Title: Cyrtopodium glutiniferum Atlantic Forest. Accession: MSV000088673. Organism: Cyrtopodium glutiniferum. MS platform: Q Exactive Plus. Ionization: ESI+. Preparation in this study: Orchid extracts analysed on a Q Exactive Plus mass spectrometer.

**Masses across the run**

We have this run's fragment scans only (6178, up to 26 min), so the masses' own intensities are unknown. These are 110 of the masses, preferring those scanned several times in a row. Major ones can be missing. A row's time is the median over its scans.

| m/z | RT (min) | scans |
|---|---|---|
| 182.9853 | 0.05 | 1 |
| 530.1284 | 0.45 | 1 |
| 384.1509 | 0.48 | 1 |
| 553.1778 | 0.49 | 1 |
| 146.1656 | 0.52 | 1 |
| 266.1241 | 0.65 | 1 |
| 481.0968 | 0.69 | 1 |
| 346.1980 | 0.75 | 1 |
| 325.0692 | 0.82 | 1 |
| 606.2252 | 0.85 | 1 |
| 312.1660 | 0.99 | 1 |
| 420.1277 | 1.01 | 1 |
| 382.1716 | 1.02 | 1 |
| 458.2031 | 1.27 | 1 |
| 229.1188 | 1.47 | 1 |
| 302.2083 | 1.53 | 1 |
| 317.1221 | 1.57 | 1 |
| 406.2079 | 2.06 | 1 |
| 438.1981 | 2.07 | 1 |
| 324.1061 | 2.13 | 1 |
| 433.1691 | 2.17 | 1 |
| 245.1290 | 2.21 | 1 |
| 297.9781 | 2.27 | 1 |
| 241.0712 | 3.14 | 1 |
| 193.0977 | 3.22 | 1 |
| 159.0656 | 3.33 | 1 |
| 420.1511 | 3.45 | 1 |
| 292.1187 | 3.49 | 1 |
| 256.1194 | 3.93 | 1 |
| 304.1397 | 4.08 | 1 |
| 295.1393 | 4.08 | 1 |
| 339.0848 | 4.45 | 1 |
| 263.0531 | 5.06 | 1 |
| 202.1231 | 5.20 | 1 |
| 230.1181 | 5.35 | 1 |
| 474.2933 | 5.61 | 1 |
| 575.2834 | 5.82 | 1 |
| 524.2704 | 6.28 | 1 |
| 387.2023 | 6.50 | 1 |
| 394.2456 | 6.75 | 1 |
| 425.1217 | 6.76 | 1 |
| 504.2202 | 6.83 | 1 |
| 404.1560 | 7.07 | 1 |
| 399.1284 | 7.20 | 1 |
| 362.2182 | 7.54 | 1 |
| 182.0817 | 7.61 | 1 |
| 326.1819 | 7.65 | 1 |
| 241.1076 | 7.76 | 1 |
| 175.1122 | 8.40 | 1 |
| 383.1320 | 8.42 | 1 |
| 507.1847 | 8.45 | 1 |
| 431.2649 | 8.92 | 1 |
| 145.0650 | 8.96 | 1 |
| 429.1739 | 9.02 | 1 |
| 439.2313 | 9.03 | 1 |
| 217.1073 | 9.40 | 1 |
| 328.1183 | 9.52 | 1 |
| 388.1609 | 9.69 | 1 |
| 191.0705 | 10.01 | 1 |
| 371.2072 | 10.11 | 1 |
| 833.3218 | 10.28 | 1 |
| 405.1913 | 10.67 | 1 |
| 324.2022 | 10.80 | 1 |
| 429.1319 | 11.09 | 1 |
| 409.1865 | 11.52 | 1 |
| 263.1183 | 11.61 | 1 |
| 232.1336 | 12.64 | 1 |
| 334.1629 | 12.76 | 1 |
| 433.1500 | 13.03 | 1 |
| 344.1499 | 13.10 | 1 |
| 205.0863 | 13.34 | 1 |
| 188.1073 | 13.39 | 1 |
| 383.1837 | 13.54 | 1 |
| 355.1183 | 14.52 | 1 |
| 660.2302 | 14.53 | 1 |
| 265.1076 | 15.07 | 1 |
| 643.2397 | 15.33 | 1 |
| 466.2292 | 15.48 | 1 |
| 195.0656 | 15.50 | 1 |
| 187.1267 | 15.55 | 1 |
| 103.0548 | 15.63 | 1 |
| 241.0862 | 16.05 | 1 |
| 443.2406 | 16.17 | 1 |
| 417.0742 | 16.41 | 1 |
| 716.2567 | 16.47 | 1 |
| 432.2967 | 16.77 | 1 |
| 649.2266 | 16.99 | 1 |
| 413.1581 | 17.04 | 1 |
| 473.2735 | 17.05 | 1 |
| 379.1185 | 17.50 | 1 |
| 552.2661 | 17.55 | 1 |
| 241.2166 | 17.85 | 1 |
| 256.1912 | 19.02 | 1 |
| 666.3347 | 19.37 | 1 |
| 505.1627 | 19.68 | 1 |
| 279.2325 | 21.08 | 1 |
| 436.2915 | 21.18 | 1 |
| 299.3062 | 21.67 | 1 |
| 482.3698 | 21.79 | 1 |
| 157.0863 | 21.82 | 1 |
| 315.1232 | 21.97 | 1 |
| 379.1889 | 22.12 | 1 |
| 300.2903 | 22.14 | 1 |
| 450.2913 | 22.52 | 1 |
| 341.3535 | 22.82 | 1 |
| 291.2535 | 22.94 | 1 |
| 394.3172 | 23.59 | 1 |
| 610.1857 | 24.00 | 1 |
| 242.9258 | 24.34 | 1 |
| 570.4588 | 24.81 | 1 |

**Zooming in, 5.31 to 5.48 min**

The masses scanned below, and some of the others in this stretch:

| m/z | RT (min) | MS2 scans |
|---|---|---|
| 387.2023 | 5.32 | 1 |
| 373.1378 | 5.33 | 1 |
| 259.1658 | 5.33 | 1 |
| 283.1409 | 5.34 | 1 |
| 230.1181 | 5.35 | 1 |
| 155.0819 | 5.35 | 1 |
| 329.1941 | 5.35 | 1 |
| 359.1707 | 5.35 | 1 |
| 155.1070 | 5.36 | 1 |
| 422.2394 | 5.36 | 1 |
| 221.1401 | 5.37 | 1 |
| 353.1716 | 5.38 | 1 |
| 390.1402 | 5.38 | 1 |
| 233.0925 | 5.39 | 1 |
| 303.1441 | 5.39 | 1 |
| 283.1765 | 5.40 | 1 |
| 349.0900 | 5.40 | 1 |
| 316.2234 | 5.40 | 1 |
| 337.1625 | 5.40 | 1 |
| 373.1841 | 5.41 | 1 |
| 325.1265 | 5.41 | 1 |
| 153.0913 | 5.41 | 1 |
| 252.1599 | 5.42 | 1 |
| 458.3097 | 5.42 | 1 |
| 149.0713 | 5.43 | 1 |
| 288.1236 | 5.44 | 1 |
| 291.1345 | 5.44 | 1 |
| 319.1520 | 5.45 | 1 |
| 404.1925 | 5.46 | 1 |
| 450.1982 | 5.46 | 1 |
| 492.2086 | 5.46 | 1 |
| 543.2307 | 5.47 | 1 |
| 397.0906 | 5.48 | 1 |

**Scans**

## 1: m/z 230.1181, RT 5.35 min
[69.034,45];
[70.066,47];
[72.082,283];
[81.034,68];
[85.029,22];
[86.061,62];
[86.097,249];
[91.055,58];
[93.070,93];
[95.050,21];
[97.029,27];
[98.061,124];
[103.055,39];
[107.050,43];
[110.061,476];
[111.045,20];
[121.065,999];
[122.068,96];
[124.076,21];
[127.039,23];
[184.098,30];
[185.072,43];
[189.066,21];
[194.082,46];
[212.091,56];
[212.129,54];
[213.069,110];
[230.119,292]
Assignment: Ion formula C14H16NO2+; adduct and structure open. Estimated probability 0.99.
Assigned peaks:
- 69.034: C4H5O+ (C10H11NO lost)
- 70.066: C4H8N+ (C10H8O2 lost)
- 72.082: C4H10N+ (C10H6O2 lost)
- 81.034: C5H5O+ (C9H11NO lost)
- 86.061: C4H8NO+ (C10H8O lost)
- 91.055: C7H7+ (C7H9NO2 lost)
- 93.070: C7H9+ (C7H7NO2 lost)
- 98.061: C5H8NO+ (C9H8O lost)
- 107.050: C7H7O+ (C7H9NO lost)
- 110.061: C6H8NO+ (C8H8O lost)
- 121.065: C8H9O+ (C6H7NO lost)
- 230.119: C14H16NO2+ precursor

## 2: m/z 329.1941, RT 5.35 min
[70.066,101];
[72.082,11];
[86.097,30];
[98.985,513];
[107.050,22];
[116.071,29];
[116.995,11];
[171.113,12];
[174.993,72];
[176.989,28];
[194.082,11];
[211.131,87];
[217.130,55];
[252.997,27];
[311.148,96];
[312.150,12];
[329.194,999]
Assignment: By mass alone: 116.071 C5H10NO2+, 86.097 C5H12N+, 70.066 C4H8N+.

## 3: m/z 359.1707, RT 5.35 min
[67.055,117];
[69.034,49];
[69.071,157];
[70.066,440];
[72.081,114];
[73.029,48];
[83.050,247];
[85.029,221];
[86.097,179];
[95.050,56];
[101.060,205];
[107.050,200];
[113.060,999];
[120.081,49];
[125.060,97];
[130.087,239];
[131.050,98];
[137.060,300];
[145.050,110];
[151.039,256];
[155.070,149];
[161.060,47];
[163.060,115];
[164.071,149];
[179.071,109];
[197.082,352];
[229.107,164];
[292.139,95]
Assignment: By mass alone: 151.039 C8H7O3+, 145.050 C6H9O4+, 130.087 C6H12NO2+, 125.060 C7H9O2+, 113.060 C6H9O2+, 107.050 C7H7O+, 101.060 C5H9O2+, 95.050 C6H7O+, 86.097 C5H12N+, 85.029 C4H5O2+, 83.050 C5H7O+, 72.081 C4H10N+, 69.071 C5H9+, 67.055 C5H7+.

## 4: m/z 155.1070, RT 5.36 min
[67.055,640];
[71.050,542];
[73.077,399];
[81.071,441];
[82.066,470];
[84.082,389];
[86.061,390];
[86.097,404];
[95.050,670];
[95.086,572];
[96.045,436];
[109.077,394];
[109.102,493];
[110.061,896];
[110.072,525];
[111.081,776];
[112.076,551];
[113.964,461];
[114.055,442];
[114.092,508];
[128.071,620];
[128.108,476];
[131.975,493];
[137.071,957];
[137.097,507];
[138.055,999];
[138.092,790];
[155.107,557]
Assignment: Neutral losses: H2O to 137.097, CH2O2 to 109.102, C2H4O2 to 95.086. By mass alone: 137.097 C9H13O+, 114.092 C6H12NO+, 112.076 C6H10NO+, 111.081 C7H11O+, 110.072 C5H8N3+, 110.061 C6H8NO+, 109.102 C8H13+, 109.077 C6H9N2+, 96.045 C5H6NO+, 95.086 C7H11+, 95.050 C6H7O+, 86.097 C5H12N+, 86.061 C4H8NO+, 84.082 C5H10N+, 82.066 C5H8N+, 81.071 C6H9+, 71.050 C4H7O+.

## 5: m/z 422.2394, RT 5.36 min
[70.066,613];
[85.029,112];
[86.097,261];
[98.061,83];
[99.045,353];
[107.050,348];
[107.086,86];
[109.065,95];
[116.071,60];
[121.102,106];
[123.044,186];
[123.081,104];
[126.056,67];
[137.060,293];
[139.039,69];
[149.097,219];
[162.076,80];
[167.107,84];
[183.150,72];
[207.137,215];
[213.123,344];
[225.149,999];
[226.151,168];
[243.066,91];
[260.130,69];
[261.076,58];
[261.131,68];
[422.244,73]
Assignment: Best ion formula, uncertain: C19H36NO9+. Estimated probability 0.65.
Assigned peaks:
- 85.029: C4H5O2+
- 99.045: C5H7O2+
- 107.050: C7H7O+
- 107.086: C8H11+
- 109.065: C7H9O+
- 121.102: C9H13+
- 123.044: C7H7O2+
- 123.081: C8H11O+
- 137.060: C8H9O2+
- 139.039: C7H7O3+
- 149.097: C10H13O+
- 167.107: C10H15O2+
- 225.149: C13H21O3+ (C6H15NO6 lost)
- 422.244: C19H36NO9+ precursor

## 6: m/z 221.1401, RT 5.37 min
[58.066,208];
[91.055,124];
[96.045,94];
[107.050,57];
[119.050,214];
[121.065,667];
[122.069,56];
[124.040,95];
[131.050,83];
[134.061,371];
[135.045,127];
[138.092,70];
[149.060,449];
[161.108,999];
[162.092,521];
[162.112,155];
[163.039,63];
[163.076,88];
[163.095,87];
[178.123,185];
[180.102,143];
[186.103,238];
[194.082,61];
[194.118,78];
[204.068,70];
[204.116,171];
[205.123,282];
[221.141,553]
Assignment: Candidate ion formulas, none certain: C11H17N4O+ 0.94. Assuming C11H17N4O+: assigned product ions: 186.103 C11H12N3+, 162.092 C10H12NO+, 161.108 C10H13N2+, 138.092 C8H12NO+, 134.061 C8H8NO+, 131.050 C9H7O+, 121.065 C8H9O+, 119.050 C8H7O+, 107.050 C7H7O+, 96.045 C5H6NO+, 91.055 C7H7+, 58.066 C3H8N+. Neutral losses: H2O + NH3 to 186.103.

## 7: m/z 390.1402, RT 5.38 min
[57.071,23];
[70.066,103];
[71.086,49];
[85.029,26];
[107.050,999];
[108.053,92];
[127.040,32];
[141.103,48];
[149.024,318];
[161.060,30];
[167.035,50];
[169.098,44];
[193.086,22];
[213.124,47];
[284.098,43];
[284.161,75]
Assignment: Likely formula C16H20O10 ([M+NH4]+, ion C16H24NO10+). Estimated probability 0.97.
Assigned peaks:
- 71.086: C5H11+
- 107.050: C7H7O+
- 149.024: C8H5O3+
- 167.035: C8H7O4+
Possible structures for C16H20O10 [M+NH4]+ (probability):
- O=C(O)CC(=O)OCC1OC(Oc2ccccc2CO)C(O)C(O)C1O (in silico), p=14%
- something else, p=86%

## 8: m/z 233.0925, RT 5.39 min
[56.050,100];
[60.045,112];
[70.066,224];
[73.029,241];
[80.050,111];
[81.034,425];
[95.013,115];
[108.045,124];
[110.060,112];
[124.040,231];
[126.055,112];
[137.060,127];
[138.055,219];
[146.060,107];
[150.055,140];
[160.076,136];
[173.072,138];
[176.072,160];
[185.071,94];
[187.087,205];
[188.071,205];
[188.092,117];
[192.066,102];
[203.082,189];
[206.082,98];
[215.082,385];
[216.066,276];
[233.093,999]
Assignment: Ion formula C12H13N2O3+; adduct and structure open. Estimated probability 0.98.
Assigned peaks:
- 56.050: C3H6N+ (C9H7NO3 lost)
- 60.045: C2H6NO+ (C10H7NO2 lost)
- 70.066: C4H8N+ (C8H5NO3 lost)
- 73.029: C3H5O2+ (C9H8N2O lost)
- 80.050: C5H6N+ (C7H7NO3 lost)
- 81.034: C5H5O+ (C7H8N2O2 lost)
- 95.013: C5H3O2+ (C7H10N2O lost)
- 108.045: C6H6NO+ (C6H7NO2 lost)
- 110.060: C6H8NO+ (C6H5NO2 lost)
- 124.040: C6H6NO2+ (C6H7NO lost)
- 126.055: C6H8NO2+ (C6H5NO lost)
- 137.060: C8H9O2+ (C4H4N2O lost)
- 138.055: C7H8NO2+ (C5H5NO lost)
- 146.060: C9H8NO+ (C3H5NO2 lost)
- 150.055: C8H8NO2+ (C4H5NO lost)
- 160.076: C10H10NO+ (C2H3NO2 lost)
- 173.072: C10H9N2O+ (C2H4O2 lost)
- 176.072: C10H10NO2+ (C2H3NO lost)
- 185.071: C11H9N2O+ (CH4O2 lost)
- 187.087: C11H11N2O+ (CH2O2 lost)
- 188.071: C11H10NO2+ (CH3NO lost)
- 192.066: C10H10NO3+ (C2H3N lost)
- 203.082: C11H11N2O2+ (CH2O lost)
- 206.082: C11H12NO3+ (HCN lost)
- 215.082: C12H11N2O2+ (H2O lost)
- 216.066: C12H10NO3+ (NH3 lost)
- 233.093: C12H13N2O3+ precursor

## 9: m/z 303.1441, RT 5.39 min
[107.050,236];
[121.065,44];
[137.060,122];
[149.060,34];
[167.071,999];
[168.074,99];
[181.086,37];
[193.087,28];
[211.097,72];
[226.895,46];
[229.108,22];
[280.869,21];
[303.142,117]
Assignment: Likely formula C14H22O7 ([M+H]+, ion C14H23O7+). Estimated probability 0.87.
Assigned peaks:
- 107.050: C7H7O+ (C7H16O6 lost)
- 121.065: C8H9O+ (C6H14O6 lost)
- 137.060: C8H9O2+ (C6H14O5 lost)
- 167.071: C9H11O3+ (C5H12O4 lost)
- 211.097: C11H15O4+ (C3H8O3 lost)
- 303.142: C14H23O7+ precursor

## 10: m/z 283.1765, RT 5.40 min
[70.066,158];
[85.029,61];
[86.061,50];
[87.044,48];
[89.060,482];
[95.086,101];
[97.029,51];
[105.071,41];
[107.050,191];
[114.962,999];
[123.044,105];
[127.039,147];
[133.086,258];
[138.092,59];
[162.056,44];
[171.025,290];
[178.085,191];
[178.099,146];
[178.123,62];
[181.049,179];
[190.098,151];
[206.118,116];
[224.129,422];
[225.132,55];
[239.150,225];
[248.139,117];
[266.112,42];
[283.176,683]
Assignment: Neutral losses: H2O + NH3 to 248.139. By mass alone: 138.092 C8H12NO+, 133.086 C6H13O3+, 89.060 C4H9O2+, 70.066 C4H8N+.

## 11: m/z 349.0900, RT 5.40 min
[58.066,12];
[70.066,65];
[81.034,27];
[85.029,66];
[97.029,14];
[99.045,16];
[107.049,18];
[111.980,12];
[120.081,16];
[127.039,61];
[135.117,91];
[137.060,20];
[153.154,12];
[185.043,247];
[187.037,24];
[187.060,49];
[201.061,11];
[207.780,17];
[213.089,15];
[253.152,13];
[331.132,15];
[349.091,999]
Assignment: By mass alone: 127.039 C6H7O3+, 120.081 C8H10N+, 99.045 C5H7O2+, 97.029 C5H5O2+, 85.029 C4H5O2+, 81.034 C5H5O+, 70.066 C4H8N+.

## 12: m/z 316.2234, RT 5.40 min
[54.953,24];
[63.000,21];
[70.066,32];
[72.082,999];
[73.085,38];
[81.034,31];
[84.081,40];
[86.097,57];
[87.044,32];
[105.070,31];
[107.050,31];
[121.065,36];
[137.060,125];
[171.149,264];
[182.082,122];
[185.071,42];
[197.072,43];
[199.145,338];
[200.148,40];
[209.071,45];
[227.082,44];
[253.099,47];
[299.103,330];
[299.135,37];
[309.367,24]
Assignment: Tentatively CC(C)C(N)C(=O)NC(C(=O)NC(C(=O)O)C(C)C)C(C)C or a related isomer (C15H29N3O4, [M+H]+). Estimated probability 0.68.
Assigned peaks:
- 72.082: C4H10N+
- 86.097: C5H12N+
- 137.060: C8H9O2+
- 171.149: C9H19N2O+ (C6H11NO3 lost)
- 199.145: C10H19N2O2+ (C5H11NO2 lost)

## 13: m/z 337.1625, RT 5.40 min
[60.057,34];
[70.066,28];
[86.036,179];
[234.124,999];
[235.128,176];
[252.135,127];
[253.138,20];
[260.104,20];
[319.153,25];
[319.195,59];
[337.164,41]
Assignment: Not annotated.

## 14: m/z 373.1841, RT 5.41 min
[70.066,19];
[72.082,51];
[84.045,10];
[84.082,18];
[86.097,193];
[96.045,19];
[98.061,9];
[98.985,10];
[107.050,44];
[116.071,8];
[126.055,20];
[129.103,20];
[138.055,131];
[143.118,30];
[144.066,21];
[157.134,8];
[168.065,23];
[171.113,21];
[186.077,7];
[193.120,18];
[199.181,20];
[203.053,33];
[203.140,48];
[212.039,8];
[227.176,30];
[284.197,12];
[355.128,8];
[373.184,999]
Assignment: By mass alone: 143.118 C7H15N2O+, 138.055 C7H8NO2+, 129.103 C6H13N2O+, 107.050 C7H7O+, 96.045 C5H6NO+, 86.097 C5H12N+, 84.082 C5H10N+, 84.045 C4H6NO+, 70.066 C4H8N+.

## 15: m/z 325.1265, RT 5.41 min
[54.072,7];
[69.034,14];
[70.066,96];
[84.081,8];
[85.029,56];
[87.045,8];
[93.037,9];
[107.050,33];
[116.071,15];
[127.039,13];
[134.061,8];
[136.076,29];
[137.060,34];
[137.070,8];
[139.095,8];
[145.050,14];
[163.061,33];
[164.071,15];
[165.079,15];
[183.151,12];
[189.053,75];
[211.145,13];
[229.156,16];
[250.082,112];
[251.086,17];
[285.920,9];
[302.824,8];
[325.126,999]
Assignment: Elutes with scan 9, and the two masses fit one molecule, C14H22O7, as [M+H]+ there and [M+Na]+ here. Without that clue: By mass alone: 145.050 C6H9O4+, 136.076 C8H10NO+, 127.039 C6H7O3+, 116.071 C5H10NO2+, 107.050 C7H7O+, 87.045 C4H7O2+, 85.029 C4H5O2+, 84.081 C5H10N+, 70.066 C4H8N+.

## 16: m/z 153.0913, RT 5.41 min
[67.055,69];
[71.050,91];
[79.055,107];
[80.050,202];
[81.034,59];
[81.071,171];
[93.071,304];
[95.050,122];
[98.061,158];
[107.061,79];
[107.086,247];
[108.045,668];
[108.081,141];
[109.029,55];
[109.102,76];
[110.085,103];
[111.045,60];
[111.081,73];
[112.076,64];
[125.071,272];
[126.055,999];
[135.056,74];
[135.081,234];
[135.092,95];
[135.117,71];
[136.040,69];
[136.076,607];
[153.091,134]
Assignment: Likely formula C9H12O2 ([M+H]+, ion C9H13O2+). Much of the strong signal is not assigned to this ion.

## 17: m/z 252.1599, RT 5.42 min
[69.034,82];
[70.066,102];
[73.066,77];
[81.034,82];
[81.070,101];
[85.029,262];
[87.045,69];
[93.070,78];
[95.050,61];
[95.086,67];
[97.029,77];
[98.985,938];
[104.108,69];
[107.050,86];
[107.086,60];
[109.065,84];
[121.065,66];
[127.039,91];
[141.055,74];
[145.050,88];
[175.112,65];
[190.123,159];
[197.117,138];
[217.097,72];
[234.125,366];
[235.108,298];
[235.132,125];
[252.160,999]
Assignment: Best ion formula, uncertain: C14H22NO3+.

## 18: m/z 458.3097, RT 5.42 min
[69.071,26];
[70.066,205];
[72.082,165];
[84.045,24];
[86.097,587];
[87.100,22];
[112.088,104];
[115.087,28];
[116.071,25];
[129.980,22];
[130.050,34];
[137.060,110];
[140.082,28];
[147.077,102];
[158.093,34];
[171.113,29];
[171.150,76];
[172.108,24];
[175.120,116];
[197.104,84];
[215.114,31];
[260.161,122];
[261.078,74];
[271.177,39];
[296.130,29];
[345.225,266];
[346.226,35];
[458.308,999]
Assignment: Likely formula C20H39N7O5 ([M+H]+, ion C20H40N7O5+). Estimated probability 0.87.
Assigned peaks:
- 69.071: C5H9+
- 70.066: C4H8N+
- 72.082: C4H10N+
- 84.045: C4H6NO+
- 86.097: C5H12N+
- 112.088: C5H10N3+
- 115.087: C5H11N2O+
- 116.071: C5H10NO2+
- 130.050: C5H8NO3+
- 137.060: C8H9O2+
- 140.082: C6H10N3O+
- 147.077: C5H11N2O3+
- 158.093: C6H12N3O2+
- 171.113: C8H15N2O2+
- 171.150: C9H19N2O+
- 172.108: C7H14N3O2+
- 175.120: C6H15N4O2+
- 197.104: C8H13N4O2+
- 215.114: C8H15N4O3+
- 260.161: C11H22N3O4+ (C9H18N4O lost)
- 271.177: C12H23N4O3+ (C8H17N3O2 lost)
- 458.308: C20H40N7O5+ precursor

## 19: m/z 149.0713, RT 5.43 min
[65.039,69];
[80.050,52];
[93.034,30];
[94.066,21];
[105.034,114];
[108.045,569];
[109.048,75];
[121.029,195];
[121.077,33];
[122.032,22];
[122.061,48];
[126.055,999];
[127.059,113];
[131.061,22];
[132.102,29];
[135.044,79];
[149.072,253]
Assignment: Best ion formula, uncertain: C8H9N2O+.

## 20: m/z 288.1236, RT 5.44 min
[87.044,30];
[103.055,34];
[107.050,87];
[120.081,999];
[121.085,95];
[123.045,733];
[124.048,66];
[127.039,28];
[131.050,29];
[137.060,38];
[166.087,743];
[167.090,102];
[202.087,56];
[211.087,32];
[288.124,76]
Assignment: Likely formula C16H17NO4 ([M+H]+, ion C16H18NO4+). Estimated probability 0.98. Likely class: Carboxylic acids and derivatives.
Assigned peaks:
- 107.050: C7H7O+ (C9H11NO3 lost)
- 120.081: C8H10N+ (C8H8O4 lost)
- 123.045: C7H7O2+ (C9H11NO2 lost)
- 166.087: C9H12NO2+ (C7H6O2 lost)
- 202.087: C12H12NO2+ (C4H6O2 lost)
- 288.124: C16H18NO4+ precursor

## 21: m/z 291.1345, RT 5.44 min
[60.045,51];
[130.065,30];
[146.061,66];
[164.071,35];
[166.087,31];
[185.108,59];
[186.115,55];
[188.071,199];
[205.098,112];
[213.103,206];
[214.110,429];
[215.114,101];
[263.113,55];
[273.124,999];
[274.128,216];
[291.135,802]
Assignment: Likely formula C15H18N2O4 ([M+H]+, ion C15H19N2O4+). Estimated probability 0.88.
Assigned peaks:
- 60.045: C2H6NO+
- 146.061: C9H8NO+ (C6H11NO3 lost)
- 185.108: C12H13N2+ (C3H6O4 lost)
- 188.071: C11H10NO2+ (C4H9NO2 lost)
- 205.098: C11H13N2O2+ (C4H6O2 lost)
- 213.103: C13H13N2O+ (C2H6O3 lost)
- 214.110: C13H14N2O+•
- 273.124: C15H17N2O3+ (H2O lost)
- 291.135: C15H19N2O4+ precursor

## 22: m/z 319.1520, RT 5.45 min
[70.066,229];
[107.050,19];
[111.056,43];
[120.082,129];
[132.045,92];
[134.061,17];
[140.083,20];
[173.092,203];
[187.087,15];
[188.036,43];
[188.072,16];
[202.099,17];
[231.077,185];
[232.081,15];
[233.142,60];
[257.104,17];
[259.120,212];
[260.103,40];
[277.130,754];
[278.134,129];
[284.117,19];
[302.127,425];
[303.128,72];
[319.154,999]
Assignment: Candidate ion formulas, none certain: C14H19N6O3+ 0.85; C14H27N2O2S2+ 0.14. Top candidate: [M+H]+ of C14H18N6O3. Assuming C14H19N6O3+: assigned ions: 302.127 C14H16N5O3+, 277.130 C13H17N4O3+, 260.103 C13H14N3O3+, 259.120 C13H15N4O2+, 233.142 C12H17N4O+, 188.036 C10H6NO3+, 173.092 C7H13N2O3+, 132.045 C8H6NO+, 120.082 C8H10N+, 111.056 C5H7N2O+, 70.066 C4H8N+. Neutral losses: NH3 to 302.127.

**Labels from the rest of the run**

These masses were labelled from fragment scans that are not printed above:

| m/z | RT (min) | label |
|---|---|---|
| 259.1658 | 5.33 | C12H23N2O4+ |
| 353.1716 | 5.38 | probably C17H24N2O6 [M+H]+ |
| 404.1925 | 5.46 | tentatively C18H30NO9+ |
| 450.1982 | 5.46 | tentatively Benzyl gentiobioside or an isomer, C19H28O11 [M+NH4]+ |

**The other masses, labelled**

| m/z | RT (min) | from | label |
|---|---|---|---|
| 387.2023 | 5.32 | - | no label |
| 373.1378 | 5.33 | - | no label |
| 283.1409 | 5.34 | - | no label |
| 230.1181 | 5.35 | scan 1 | C14H16NO2+ |
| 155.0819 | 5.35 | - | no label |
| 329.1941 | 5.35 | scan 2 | no label |
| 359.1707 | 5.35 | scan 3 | no label |
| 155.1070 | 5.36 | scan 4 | no label |
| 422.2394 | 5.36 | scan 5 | tentatively C19H36NO9+ |
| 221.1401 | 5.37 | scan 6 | no label |
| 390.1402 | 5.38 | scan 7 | probably C16H20O10 [M+NH4]+ |
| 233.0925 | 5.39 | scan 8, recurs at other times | C12H13N2O3+ (perhaps background, or a peak's tail) |
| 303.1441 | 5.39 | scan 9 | probably C14H22O7 [M+H]+ |
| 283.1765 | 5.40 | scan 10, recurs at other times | no label (perhaps background, or a peak's tail) |
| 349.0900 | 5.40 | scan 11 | no label |
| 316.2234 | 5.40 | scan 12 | tentatively CC(C)C(N)C(=O)NC(C(=O)NC(C(=O)O)C(C)C)C(C)C or an isomer, C15H29N3O4 [M+H]+ |
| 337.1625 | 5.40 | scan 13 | no label |
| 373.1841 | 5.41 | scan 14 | no label |
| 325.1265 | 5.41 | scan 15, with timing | probably [M+Na]+ of the molecule that gives 303.1441 (C14H22O7) |
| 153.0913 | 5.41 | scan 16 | probably C9H12O2 [M+H]+ (the spectrum may be mixed) |
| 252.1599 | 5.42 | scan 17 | tentatively C14H22NO3+ |
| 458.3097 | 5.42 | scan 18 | probably C20H39N7O5 [M+H]+ |
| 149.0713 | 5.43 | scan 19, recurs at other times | tentatively C8H9N2O+ (perhaps background, or a peak's tail) |
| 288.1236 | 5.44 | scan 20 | probably C16H17NO4 [M+H]+ |
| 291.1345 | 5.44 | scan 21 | probably C15H18N2O4 [M+H]+ |
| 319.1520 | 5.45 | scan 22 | no label |
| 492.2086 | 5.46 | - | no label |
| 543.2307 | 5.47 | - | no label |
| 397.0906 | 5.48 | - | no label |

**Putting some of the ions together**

- At 5.39 min, 2 masses probably come from one molecule, C14H22O7: 303.1441 [M+H]+ and 325.1265 [M+Na]+.